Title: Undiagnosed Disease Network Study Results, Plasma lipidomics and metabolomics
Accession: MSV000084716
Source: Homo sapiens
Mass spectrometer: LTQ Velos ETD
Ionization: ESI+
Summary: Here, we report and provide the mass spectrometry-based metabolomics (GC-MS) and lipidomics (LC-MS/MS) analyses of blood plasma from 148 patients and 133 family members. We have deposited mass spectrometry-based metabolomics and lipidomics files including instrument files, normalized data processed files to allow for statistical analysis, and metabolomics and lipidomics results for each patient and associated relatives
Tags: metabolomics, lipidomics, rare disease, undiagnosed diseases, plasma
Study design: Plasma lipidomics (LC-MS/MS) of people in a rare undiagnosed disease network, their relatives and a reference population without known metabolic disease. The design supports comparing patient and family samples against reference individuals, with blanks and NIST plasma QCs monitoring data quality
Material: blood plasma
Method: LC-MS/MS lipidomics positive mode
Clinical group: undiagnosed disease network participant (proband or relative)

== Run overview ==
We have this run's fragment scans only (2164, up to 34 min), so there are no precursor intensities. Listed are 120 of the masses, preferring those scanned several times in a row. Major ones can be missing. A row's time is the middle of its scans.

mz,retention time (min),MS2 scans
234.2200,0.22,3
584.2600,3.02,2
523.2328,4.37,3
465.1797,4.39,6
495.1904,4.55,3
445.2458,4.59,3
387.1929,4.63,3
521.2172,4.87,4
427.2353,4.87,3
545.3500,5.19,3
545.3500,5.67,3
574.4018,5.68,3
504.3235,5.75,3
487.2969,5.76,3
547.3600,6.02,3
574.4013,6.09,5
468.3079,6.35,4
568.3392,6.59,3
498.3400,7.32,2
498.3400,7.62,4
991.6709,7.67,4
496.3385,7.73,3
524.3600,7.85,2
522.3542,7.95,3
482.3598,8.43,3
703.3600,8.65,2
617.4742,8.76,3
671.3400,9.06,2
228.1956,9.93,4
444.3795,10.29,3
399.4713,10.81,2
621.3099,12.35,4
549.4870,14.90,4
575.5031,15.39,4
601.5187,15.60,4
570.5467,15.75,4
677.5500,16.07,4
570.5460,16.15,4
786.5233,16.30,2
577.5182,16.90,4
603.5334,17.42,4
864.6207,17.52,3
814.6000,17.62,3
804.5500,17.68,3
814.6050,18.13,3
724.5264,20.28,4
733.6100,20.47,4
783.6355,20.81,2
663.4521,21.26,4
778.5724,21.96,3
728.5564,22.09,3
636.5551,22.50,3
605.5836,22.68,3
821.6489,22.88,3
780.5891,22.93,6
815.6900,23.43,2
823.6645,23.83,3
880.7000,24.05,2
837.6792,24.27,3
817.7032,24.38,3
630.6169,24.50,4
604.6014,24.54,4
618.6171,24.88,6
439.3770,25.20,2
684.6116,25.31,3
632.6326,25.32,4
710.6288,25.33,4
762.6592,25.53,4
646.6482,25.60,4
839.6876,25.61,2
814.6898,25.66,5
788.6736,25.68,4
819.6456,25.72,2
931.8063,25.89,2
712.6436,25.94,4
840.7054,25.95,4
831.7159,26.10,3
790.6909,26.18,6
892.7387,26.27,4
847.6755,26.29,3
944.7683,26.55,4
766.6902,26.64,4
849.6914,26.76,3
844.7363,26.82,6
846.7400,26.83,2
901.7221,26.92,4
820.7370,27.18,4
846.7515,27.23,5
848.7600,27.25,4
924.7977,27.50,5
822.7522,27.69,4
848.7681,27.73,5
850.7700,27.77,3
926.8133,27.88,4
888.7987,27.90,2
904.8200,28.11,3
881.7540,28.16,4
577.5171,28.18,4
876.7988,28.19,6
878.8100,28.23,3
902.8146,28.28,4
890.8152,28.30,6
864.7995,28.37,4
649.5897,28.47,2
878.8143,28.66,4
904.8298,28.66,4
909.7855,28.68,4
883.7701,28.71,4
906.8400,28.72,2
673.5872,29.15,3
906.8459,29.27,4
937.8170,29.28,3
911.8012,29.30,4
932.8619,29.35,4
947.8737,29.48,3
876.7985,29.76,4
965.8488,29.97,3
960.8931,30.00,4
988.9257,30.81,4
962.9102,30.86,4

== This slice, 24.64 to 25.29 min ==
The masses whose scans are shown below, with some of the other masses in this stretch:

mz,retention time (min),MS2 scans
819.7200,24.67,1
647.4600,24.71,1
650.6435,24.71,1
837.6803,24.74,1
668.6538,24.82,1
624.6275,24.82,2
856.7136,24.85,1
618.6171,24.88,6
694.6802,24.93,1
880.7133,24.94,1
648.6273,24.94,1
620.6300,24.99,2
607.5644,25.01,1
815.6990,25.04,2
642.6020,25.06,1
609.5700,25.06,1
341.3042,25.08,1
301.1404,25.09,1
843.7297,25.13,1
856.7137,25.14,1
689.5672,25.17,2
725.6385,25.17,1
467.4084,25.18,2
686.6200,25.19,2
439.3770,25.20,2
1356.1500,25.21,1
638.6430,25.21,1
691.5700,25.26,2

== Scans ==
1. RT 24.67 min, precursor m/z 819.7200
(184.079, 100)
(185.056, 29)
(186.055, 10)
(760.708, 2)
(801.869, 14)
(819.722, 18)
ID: Ion formula probably C47H98N2O6P+. What was isolated is the M+2 isotope of that ion.

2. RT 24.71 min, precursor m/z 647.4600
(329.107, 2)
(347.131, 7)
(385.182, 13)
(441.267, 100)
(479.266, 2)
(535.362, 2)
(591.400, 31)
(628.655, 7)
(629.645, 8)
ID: Ion formula probably C42H64O3P+. This scan alone may not settle the call.

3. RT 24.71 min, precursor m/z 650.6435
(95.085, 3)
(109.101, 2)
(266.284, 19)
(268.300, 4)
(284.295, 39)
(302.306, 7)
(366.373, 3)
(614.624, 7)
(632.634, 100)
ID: A weak lead: Cer 42:1;O2, C42H83NO3, [M+H]+.
Peaks:
- 266.284 C18H36N+
- 284.295 C18H38NO+
- 302.306 C18H40NO2+
- 614.624 C42H80NO+
- 632.634 C42H82NO2+

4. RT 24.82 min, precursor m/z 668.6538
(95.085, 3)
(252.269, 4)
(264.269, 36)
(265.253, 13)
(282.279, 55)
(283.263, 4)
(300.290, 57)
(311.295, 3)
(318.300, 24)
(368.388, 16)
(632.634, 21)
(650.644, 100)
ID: Likely the lipid Cer 42:0;O3 (C42H85NO4, [M+H]+).
Peaks:
- 252.269 C17H34N+
- 264.269 C18H34N+
- 265.253 C18H33O+
- 282.279 C18H36NO+
- 300.290 C18H38NO2+
- 318.300 C18H40NO3+
- 368.388 C24H50NO+
- 632.634 C42H82NO2+
- 650.644 C42H84NO3+

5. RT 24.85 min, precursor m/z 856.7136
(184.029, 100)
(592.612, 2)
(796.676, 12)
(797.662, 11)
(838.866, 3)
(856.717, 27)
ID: A weak lead: PC O-42:2, C50H98NO7P, [M+H]+. This scan alone may not settle the call.
Peaks:
- 184.029 C8H9O3P+•
- 856.717 C50H99NO7P+ (precursor)

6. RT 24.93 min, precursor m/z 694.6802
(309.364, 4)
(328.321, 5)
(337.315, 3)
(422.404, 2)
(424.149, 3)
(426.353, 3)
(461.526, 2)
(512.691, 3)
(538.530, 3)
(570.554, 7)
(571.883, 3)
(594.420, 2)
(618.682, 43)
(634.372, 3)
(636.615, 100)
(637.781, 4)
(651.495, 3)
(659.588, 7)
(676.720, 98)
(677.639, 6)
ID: Likely inorganic or metal-containing ion.

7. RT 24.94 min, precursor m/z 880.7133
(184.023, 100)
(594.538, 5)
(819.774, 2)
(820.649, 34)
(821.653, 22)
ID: Ion formula probably C52H99NO7P+.

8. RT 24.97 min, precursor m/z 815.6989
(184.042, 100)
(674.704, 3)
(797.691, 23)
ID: Composition C47H96N2O6P+; not identified further. This scan alone may not settle the call.

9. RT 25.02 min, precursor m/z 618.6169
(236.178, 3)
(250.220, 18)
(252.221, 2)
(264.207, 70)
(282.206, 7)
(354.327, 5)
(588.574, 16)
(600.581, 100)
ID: Ion C41H80NO2+, likely [M+H-H2O]+ of C41H81NO3; structure open. Class: Sphingolipids. This scan alone may not settle the call.
Peaks:
- 264.207 C17H28O2+•
- 600.581 C41H76O2+•

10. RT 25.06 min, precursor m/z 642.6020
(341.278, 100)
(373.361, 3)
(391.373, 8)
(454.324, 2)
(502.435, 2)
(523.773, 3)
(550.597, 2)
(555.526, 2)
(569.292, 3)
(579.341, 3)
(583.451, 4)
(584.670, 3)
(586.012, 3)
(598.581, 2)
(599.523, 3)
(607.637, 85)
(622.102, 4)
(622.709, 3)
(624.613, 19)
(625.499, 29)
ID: Ion formula probably C39H80NO5+. Some main peaks are unassigned, so the spectrum may be mixed.

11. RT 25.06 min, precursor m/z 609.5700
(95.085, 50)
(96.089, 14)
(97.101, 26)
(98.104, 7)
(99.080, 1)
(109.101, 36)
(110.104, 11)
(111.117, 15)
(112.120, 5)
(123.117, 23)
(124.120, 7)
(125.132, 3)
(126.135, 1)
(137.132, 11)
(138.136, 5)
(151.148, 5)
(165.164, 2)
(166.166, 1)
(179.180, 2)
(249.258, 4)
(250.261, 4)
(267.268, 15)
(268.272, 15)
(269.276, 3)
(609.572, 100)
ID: Low-mass fragments fit 151.148 C11H19+, 137.132 C10H17+, 125.132 C9H17+, 123.117 C9H15+, 111.117 C8H15+, 109.101 C8H13+, 97.101 C7H13+, 95.085 C7H11+. Tentative formulas, best first: C41H73N2O+ 0.13.

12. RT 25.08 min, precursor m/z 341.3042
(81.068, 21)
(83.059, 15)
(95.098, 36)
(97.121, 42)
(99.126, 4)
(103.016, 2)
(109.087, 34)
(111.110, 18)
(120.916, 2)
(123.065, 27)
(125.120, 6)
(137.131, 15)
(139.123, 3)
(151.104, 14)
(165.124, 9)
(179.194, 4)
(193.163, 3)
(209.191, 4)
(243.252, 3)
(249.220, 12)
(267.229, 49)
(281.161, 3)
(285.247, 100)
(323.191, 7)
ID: Ion formula probably C21H41O3+. This scan alone may not settle the call. Some main peaks are unassigned, so the spectrum may be mixed.

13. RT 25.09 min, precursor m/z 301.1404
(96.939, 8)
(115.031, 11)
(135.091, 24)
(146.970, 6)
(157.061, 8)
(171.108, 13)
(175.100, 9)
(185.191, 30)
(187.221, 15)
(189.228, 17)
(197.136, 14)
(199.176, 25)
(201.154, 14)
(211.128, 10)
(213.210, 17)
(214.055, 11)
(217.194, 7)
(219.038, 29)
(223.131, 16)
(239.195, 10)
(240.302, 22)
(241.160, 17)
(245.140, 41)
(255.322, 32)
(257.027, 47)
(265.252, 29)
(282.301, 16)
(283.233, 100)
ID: Ion formula probably C16H22NaO4+. This scan alone may not settle the call. Some main peaks are unassigned, so the spectrum may be mixed.

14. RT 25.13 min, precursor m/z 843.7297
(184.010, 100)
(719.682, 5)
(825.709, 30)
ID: Ion formula probably C49H100N2O6P+. This scan alone may not settle the call.

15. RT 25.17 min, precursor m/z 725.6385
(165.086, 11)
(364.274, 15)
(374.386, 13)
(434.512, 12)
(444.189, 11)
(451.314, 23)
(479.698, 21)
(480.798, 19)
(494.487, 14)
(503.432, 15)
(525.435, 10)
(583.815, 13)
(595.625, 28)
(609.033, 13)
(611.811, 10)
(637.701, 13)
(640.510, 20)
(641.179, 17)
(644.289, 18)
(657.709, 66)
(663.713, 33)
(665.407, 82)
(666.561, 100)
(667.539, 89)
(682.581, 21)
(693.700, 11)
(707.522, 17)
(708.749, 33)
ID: Composition C43H85N2O6+; not identified further. This ion alone may not settle the call.

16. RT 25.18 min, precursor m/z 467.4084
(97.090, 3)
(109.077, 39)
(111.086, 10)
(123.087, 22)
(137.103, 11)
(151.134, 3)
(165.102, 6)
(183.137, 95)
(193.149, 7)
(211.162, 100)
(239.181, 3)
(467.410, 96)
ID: Ion formula probably C29H55O4+. This scan alone may not settle the call.

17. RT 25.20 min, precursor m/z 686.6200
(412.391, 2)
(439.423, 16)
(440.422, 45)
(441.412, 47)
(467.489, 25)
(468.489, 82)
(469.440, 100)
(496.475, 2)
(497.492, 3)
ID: Ion formula probably C41H82NO6+. What was isolated is the M+2 isotope of that ion.

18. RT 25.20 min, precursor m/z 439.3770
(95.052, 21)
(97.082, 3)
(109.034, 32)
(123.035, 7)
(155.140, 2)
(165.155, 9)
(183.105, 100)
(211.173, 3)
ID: Ion formula probably C27H51O4+. This scan alone may not settle the call. Some main peaks are unassigned, so the spectrum may be mixed.

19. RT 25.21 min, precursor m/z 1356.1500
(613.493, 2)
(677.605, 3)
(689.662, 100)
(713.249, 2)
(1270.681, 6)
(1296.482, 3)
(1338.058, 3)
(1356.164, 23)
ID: Composition C82H156NaO12+; not identified further. This ion alone may not settle the call. Some main peaks are unassigned, so the spectrum may be mixed.

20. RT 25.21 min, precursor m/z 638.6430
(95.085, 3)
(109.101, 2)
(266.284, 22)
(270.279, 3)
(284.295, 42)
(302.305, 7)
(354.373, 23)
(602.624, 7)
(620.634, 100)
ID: Likely the lipid Cer 41:0;O2 (C41H83NO3, [M+H]+).
Peaks:
- 266.284 C18H36N+
- 284.295 C18H38NO+
- 302.305 C18H40NO2+
- 354.373 C23H48NO+
- 602.624 C41H80NO+
- 620.634 C41H82NO2+

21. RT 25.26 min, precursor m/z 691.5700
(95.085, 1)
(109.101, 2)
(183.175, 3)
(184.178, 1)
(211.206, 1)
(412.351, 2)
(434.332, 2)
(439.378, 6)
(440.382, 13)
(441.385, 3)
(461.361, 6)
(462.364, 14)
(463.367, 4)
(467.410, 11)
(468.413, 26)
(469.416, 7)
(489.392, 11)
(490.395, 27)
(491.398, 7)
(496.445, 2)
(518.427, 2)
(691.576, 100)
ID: Low-mass fragments fit 109.101 C8H13+, 95.085 C7H11+.

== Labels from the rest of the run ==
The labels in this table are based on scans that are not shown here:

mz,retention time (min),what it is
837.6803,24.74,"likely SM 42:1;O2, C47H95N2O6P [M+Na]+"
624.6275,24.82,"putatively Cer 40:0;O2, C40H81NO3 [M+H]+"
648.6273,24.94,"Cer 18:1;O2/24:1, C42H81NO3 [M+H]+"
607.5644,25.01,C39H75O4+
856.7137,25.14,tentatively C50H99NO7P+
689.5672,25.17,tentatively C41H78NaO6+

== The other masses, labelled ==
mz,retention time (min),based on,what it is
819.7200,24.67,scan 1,perhaps an isotope peak of C47H98N2O6P+
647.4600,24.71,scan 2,tentatively C42H64O3P+
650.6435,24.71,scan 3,"tentatively Cer 42:1;O2, C42H83NO3 [M+H]+"
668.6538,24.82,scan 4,"likely Cer 42:0;O3, C42H85NO4 [M+H]+"
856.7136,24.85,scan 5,"tentatively PC O-42:2, C50H98NO7P [M+H]+"
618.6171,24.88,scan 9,probably C41H81NO3 [M+H-H2O]+
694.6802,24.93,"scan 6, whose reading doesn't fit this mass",unknown
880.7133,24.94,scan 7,tentatively C52H99NO7P+
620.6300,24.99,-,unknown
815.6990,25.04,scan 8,probably C47H96N2O6P+
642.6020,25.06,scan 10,tentatively C39H80NO5+ (the spectrum may be mixed)
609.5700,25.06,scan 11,unknown
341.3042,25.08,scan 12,tentatively C21H41O3+ (the spectrum may be mixed)
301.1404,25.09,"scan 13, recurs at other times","tentatively C16H22NaO4+ (the spectrum may be mixed) (perhaps background, or a peak's tail)"
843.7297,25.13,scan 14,tentatively C49H100N2O6P+
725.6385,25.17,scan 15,probably C43H85N2O6+
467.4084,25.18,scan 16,tentatively C29H55O4+
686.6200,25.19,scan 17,perhaps an isotope peak of C41H82NO6+
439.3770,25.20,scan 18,tentatively C27H51O4+ (the spectrum may be mixed)
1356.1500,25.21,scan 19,probably C82H156NaO12+ (the spectrum may be mixed)
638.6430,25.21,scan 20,"likely Cer 41:0;O2, C41H83NO3 [M+H]+"
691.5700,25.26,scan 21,unknown